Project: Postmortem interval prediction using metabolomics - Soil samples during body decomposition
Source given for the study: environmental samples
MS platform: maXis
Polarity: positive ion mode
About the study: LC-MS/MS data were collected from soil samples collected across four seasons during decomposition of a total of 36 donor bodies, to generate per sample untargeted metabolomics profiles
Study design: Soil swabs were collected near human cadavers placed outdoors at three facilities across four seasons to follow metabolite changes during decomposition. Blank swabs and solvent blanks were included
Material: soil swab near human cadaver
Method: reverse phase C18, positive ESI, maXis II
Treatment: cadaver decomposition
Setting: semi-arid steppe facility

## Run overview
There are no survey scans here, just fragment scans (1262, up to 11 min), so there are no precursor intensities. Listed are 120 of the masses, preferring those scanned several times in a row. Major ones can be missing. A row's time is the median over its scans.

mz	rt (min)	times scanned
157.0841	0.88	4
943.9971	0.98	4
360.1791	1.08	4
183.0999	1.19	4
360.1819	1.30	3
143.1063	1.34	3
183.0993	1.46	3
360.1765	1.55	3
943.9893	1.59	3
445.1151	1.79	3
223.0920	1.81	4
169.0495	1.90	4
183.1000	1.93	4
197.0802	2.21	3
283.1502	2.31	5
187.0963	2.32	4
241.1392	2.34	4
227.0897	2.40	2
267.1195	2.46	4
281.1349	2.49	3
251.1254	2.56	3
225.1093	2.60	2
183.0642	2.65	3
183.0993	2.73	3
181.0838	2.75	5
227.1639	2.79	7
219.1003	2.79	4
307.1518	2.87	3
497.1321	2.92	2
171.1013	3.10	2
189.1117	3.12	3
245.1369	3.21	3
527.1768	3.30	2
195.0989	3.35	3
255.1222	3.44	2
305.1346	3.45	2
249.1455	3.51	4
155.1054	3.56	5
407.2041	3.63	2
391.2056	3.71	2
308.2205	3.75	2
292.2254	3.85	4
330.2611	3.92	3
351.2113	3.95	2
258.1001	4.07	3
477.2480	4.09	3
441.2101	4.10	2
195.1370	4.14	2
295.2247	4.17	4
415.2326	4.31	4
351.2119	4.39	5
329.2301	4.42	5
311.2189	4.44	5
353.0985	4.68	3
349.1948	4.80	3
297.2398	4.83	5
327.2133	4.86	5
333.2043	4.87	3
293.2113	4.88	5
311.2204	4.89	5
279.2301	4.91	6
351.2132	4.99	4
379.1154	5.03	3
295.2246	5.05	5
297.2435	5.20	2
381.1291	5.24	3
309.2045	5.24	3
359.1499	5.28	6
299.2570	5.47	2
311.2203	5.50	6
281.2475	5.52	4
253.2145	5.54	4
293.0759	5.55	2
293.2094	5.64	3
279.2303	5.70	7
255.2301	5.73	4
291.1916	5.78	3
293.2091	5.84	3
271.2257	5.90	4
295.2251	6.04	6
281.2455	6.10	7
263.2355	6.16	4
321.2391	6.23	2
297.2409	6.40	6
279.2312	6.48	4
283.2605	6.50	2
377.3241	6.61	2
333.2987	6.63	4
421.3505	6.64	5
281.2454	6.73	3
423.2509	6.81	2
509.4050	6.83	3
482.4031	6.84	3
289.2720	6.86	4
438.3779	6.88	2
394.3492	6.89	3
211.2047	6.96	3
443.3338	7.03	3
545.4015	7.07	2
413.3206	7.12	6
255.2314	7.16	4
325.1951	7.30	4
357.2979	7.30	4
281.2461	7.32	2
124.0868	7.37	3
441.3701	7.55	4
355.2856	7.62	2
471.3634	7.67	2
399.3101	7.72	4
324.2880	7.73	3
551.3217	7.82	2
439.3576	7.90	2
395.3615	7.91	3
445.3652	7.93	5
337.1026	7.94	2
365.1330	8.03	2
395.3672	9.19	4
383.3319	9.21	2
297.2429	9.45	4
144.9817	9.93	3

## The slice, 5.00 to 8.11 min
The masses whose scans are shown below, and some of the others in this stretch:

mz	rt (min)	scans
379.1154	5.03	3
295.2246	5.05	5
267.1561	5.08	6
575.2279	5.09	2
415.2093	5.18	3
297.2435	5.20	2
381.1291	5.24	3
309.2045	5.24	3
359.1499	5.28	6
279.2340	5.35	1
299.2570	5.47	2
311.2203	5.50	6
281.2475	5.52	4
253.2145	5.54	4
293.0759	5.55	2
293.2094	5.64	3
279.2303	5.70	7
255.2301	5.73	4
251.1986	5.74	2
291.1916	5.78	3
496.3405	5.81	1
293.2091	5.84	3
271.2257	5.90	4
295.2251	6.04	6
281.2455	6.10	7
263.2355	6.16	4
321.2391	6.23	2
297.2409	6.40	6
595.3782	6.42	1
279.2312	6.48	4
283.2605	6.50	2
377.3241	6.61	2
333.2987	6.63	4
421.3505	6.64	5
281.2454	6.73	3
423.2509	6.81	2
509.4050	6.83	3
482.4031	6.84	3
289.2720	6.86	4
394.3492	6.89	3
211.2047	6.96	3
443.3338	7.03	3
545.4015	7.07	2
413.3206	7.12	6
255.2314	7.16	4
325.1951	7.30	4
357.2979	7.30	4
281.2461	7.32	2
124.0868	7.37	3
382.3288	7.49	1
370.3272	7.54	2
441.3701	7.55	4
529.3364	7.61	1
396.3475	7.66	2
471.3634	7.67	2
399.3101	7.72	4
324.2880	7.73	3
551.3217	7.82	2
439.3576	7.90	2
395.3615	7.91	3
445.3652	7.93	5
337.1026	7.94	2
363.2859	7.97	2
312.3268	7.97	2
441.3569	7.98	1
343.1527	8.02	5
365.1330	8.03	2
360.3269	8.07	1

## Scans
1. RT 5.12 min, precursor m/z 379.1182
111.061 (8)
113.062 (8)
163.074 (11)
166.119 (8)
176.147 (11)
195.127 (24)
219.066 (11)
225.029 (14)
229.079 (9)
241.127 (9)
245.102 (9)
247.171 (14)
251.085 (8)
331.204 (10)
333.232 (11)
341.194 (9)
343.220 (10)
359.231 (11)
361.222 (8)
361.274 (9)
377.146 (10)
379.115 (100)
Best ion formula, uncertain: C20H20NaO6+. Another ion of the same compound would help confirm this.

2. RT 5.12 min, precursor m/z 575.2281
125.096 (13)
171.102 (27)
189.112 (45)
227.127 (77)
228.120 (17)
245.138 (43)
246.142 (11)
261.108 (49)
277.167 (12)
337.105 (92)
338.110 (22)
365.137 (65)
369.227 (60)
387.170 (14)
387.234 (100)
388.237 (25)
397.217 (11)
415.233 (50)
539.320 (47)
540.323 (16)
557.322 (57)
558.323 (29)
Best ion formula, uncertain: C31H36NaO9+. This scan alone may not settle the call. (p = 0.73).
Fragment ions: 387.234 C27H31O2+ | 387.170 C29H23O+ | 277.167 C13H25O6+ | 261.108 C13H18NaO4+ | 189.112 C9H17O4+ | 171.102 C9H15O3+ | 125.096 C8H13O+

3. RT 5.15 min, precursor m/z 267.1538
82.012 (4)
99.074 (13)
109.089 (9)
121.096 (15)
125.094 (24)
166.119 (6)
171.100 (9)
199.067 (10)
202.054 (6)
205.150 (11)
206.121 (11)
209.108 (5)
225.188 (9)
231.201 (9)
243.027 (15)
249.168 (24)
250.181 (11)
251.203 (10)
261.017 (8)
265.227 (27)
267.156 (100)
Neutral losses: C6H10O4 to 121.096. By mass alone: 121.096 C4H13N2O2+.

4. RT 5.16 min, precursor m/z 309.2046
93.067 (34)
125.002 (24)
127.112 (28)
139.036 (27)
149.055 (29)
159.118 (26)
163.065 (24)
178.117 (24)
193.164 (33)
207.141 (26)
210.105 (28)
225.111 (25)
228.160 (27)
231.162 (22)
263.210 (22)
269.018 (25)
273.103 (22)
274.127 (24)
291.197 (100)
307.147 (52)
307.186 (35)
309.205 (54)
Best ion formula, uncertain: C18H29O4+. This scan alone may not settle the call. Some main peaks are unassigned, so the spectrum may be mixed.

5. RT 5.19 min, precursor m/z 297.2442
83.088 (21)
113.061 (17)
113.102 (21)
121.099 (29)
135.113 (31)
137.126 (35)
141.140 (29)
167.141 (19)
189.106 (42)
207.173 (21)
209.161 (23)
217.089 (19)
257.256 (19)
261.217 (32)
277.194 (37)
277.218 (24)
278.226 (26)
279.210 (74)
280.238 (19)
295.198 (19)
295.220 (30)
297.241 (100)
Best ion formula, uncertain: C18H33O3+. This scan alone may not settle the call. Some main peaks are unassigned, so the spectrum may be mixed.

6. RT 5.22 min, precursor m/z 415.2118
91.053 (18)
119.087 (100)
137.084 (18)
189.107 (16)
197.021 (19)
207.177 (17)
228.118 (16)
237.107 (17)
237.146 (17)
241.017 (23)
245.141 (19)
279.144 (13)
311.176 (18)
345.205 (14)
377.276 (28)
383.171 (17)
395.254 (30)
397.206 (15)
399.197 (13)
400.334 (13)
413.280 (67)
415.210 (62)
Best ion formula, uncertain: C24H31O6+. This scan alone may not settle the call. Some main peaks are unassigned, so the spectrum may be mixed.

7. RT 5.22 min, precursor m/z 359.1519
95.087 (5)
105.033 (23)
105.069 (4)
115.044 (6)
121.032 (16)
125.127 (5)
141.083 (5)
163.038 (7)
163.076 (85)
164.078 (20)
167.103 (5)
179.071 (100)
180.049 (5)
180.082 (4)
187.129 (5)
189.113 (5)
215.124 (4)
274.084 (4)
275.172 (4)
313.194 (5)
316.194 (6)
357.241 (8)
C20H23O6+; most likely C20H22O6 as [M+H]+. No structure assigned. This scan alone may not settle the call. (p = 0.71).
Fragment ions: 189.113 C9H17O4+ | 179.071 C10H11O3+ | 163.076 C10H11O2+ | 163.038 C9H7O3+ | 105.069 C8H9+ | 105.033 C7H5O+ | 95.087 C7H11+

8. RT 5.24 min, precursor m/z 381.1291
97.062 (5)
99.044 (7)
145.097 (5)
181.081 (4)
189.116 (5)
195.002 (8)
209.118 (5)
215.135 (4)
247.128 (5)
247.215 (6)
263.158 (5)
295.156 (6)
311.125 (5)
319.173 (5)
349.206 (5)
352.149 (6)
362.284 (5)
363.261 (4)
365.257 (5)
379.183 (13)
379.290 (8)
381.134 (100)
Elutes with scan 7, and the two masses fit one molecule, C20H22O6, as [M+H]+ there and [M+Na]+ here. That would make the ion C20H22NaO6+.

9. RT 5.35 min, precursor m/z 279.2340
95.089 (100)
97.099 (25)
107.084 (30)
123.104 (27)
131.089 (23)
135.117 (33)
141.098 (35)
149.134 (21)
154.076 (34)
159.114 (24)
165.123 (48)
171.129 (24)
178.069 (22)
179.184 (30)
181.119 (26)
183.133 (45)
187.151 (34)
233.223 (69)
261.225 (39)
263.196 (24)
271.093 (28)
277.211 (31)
Neutral losses: H2O to 261.225. By mass alone: 149.134 C11H17+, 135.117 C10H15+.

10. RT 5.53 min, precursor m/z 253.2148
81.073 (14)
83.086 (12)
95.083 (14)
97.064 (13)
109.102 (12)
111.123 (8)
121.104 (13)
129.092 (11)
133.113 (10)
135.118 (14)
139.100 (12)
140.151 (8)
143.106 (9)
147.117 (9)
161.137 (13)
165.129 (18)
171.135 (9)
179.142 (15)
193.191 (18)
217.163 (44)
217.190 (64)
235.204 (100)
Ion formula C16H29O2+; adduct and structure open. (p = 0.93).
Fragment ions: 235.204 C16H27O+ (loss of H2O) | 179.142 C12H19O+ (loss of C4H10O) | 165.129 C11H17O+ (loss of C5H12O) | 143.106 C8H15O2+ | 135.118 C10H15+ | 129.092 C7H13O2+ | 109.102 C8H13+ | 97.064 C6H9O+ | 83.086 C6H11+
Candidates for C16H28O2 [M+H]+, with the chance of each: 20% 5-dodec-3-enyloxolan-2-one, CCCCCCCCC=CCCC1CCC(=O)O1 | 80% other

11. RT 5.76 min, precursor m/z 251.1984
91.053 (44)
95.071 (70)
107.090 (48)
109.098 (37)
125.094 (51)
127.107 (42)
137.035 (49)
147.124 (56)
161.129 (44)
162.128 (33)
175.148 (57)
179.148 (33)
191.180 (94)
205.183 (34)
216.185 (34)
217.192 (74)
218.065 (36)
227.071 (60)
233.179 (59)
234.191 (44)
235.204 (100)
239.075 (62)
Best ion formula, uncertain: C16H27O2+. This scan alone may not settle the call.

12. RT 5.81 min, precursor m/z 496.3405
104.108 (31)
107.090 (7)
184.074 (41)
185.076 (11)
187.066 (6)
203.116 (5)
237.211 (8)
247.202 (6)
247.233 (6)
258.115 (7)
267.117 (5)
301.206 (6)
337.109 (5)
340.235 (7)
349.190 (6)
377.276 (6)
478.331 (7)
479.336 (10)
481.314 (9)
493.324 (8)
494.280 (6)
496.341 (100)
lysophosphatidylcholine; LPC 16:0; C24H50NO7P; [M+H]+.
Fragment ions: 496.341 precursor | 478.331 C24H49NO6P+ (loss of H2O) | 104.108 C5H14NO+

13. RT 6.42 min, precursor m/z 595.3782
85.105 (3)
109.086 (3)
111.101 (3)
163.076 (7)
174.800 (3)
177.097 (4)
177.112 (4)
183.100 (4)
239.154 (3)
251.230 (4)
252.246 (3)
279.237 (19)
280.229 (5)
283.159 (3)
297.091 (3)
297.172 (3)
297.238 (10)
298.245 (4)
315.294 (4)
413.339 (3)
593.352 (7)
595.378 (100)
Not annotated.

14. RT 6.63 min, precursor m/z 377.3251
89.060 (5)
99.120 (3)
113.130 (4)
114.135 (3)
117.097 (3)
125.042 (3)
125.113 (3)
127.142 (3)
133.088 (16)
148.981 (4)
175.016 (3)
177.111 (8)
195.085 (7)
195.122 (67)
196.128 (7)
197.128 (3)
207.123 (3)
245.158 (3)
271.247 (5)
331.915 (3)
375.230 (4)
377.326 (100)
C21H45O5+; most likely C21H44O5 as [M+H]+. No structure assigned. (p = 0.94).
Fragment ions: 377.326 precursor | 207.123 C9H19O5+ | 195.122 C8H19O5+
Candidates for C21H44O5 [M+H]+, with the chance of each: 38% 2-[2-[2-(2-tridecoxyethoxy)ethoxy]ethoxy]ethanol, CCCCCCCCCCCCCOCCOCCOCCOCCO | 6% 1-[2-[2-[2-(2-pentoxyethoxy)ethoxy]ethoxy]ethoxy]octane, CCCCCCCCOCCOCCOCCOCCOCCCCC | 5% 1-[2-[2-[2-(2-hexoxyethoxy)ethoxy]ethoxy]ethoxy]heptane, CCCCCCCOCCOCCOCCOCCOCCCCCC | 4% 2-[2-[2-(2-tridecan-5-yloxyethoxy)ethoxy]ethoxy]ethanol, CCCCCCCCC(CCCC)OCCOCCOCCOCCO | 4% 2-[2-[2-(2-tridecan-6-yloxyethoxy)ethoxy]ethoxy]ethanol, CCCCCCCC(CCCCC)OCCOCCOCCOCCO | 43% other

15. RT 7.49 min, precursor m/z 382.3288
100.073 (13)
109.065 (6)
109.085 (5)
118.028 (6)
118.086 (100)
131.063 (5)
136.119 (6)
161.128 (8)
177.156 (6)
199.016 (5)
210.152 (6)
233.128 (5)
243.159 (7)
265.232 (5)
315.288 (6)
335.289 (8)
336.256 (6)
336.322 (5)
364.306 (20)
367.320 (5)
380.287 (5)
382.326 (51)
By mass alone: 118.086 C5H12NO2+. Candidate ion formulas, none certain: C23H44NO3+ 0.24.

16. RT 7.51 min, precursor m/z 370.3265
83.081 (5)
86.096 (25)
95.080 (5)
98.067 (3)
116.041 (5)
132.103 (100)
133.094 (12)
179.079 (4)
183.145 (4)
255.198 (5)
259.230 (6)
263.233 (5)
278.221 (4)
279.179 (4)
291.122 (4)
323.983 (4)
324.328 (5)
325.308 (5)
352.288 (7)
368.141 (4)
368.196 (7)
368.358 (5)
C22H44NO3+; most likely C22H43NO3 as [M+H]+. No structure assigned. This scan alone may not settle the call. (p = 0.78).
Fragment ions: 325.308 C21H41O2+ (loss of CH3NO) | 324.328 C21H42NO+ (loss of CH2O2) | 259.230 C15H31O3+ | 255.198 C15H27O3+ | 132.103 C6H14NO2+ | 86.096 C5H12N+
Candidates for C22H43NO3 [M+H]+, with the chance of each: 26% Leu-C16:0, CCCCCCCCCCCCCCCC(=O)NC(CC(C)C)C(=O)O | 5% N-Palmitoyl isoleucine, CCCCCCCCCCCCCCCC(=O)NC(C(=O)O)C(C)CC | 69% other

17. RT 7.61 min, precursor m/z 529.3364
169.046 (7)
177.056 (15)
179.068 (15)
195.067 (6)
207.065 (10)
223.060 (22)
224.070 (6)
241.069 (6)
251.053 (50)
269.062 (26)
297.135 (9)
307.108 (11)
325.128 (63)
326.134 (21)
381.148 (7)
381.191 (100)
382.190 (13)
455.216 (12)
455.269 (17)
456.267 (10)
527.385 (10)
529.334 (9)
Best ion formula, uncertain: C28H49O9+. Some main peaks are unassigned, so the spectrum may be mixed.

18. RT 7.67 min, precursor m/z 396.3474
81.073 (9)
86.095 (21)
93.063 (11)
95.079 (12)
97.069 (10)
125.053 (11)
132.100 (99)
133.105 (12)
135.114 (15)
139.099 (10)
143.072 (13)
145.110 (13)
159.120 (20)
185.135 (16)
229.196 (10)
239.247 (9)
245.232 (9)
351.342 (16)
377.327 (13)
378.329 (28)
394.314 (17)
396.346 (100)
Best ion formula, uncertain: C24H46NO3+.

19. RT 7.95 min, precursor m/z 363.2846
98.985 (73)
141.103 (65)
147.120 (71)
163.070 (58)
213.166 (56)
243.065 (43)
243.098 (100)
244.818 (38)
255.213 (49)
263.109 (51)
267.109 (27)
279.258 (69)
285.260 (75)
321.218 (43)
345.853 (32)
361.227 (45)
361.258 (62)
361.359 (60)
Ion formula C21H40NaO3+; adduct and structure open. Another ion of the same compound would help confirm this.

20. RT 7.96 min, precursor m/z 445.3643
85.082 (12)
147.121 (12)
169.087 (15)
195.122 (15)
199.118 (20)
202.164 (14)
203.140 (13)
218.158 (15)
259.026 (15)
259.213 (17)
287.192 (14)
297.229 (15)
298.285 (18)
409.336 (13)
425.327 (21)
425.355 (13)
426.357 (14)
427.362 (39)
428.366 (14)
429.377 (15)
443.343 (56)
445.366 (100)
Best ion formula, uncertain: C29H49O3+. This scan alone may not settle the call. Some main peaks are unassigned, so the spectrum may be mixed.

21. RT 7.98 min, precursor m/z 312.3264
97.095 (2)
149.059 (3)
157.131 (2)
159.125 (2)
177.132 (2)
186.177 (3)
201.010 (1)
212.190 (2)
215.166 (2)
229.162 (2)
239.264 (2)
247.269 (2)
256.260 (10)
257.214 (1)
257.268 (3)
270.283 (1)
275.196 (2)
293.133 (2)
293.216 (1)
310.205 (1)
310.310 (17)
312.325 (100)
Best ion formula, uncertain: C20H42NO+. This scan alone may not settle the call.

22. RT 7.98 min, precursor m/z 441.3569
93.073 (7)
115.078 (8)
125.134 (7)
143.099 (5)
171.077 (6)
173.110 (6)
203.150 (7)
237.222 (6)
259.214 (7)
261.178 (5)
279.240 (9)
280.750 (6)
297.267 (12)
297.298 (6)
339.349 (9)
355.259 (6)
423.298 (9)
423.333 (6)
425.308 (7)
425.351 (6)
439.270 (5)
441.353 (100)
By mass alone: 125.134 C9H17+.

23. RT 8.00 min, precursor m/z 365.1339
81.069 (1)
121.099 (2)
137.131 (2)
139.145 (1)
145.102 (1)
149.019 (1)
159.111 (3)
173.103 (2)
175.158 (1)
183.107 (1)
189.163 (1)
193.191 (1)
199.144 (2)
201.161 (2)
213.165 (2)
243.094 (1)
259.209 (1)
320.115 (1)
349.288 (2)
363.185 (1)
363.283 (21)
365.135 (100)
Best ion formula, uncertain: C20H22NaO5+. Another ion of the same compound would help confirm this.

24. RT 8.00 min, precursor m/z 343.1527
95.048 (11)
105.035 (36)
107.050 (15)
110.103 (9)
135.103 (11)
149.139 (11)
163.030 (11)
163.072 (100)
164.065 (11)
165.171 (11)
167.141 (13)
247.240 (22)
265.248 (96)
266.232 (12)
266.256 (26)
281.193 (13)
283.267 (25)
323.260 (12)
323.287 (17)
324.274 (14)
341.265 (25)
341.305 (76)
Best ion formula, uncertain: C20H23O5+. Some main peaks are unassigned, so the spectrum may be mixed.

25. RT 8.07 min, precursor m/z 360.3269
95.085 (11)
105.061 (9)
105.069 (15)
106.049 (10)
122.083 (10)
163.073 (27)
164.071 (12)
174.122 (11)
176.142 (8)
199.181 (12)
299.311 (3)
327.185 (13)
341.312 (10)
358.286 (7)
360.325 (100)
Ion formula C24H42NO+; adduct and structure open. This scan alone may not settle the call.

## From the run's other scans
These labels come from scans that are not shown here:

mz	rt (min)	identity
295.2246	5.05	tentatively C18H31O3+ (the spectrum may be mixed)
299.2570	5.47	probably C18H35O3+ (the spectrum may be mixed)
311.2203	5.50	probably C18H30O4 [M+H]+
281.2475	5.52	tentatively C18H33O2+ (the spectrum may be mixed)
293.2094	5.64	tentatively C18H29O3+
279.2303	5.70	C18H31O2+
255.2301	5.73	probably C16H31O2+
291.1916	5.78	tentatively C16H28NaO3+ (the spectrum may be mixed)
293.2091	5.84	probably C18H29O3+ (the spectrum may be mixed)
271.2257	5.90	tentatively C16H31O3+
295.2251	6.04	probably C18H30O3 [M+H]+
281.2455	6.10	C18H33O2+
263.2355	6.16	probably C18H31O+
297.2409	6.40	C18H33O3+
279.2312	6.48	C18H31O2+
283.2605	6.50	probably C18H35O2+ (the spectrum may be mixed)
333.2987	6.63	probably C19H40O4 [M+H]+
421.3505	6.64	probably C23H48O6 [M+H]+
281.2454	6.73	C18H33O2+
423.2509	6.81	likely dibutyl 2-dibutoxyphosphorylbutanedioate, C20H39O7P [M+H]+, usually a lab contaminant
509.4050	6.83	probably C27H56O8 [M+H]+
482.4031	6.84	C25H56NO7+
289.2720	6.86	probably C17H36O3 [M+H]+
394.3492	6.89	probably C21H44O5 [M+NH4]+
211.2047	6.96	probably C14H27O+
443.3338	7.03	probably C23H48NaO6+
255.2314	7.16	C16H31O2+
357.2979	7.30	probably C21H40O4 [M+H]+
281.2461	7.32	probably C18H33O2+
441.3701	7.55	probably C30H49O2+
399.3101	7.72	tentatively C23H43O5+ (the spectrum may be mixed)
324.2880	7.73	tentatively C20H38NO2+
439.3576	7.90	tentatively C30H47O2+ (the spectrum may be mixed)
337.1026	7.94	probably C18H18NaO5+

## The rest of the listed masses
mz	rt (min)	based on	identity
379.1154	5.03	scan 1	tentatively C20H20NaO6+
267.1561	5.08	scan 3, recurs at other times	no label (perhaps background, or a peak's tail)
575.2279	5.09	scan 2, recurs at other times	tentatively C31H36NaO9+ (perhaps background, or a peak's tail)
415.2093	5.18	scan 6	tentatively C24H31O6+ (the spectrum may be mixed)
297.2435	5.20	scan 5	tentatively C18H33O3+ (the spectrum may be mixed)
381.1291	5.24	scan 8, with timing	probably [M+Na]+ of the molecule that gives 359.1499 (C20H22O6)
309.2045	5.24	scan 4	tentatively C18H29O4+ (the spectrum may be mixed)
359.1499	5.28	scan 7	probably C20H22O6 [M+H]+
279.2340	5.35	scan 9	no label
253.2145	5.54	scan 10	C16H29O2+
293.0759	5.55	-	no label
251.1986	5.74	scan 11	tentatively C16H27O2+
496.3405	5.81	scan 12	LPC 16:0, C24H50NO7P [M+H]+
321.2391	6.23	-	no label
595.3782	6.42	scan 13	no label
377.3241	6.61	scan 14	probably C21H44O5 [M+H]+
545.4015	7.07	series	probably an ethoxylated polymer, one of a series with steps of C2H4O
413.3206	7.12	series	probably an ethoxylated polymer, one of a series with steps of C2H4O
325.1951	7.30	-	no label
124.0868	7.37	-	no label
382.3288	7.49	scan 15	no label
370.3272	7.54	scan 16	probably C22H43NO3 [M+H]+
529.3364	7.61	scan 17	tentatively C28H49O9+ (the spectrum may be mixed)
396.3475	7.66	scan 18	tentatively C24H46NO3+
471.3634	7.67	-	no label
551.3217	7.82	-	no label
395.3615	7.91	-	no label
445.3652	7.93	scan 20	tentatively C29H49O3+ (the spectrum may be mixed)
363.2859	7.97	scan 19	probably C21H40NaO3+
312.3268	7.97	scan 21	tentatively C20H42NO+
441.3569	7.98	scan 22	no label
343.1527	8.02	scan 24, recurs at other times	tentatively C20H23O5+ (the spectrum may be mixed) (perhaps background, or a peak's tail)
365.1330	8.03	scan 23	tentatively C20H22NaO5+
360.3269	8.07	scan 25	probably C24H42NO+

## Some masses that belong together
- At 5.28 min, 2 masses probably come from one molecule, C20H22O6: 359.1499 [M+H]+ and 381.1291 [M+Na]+.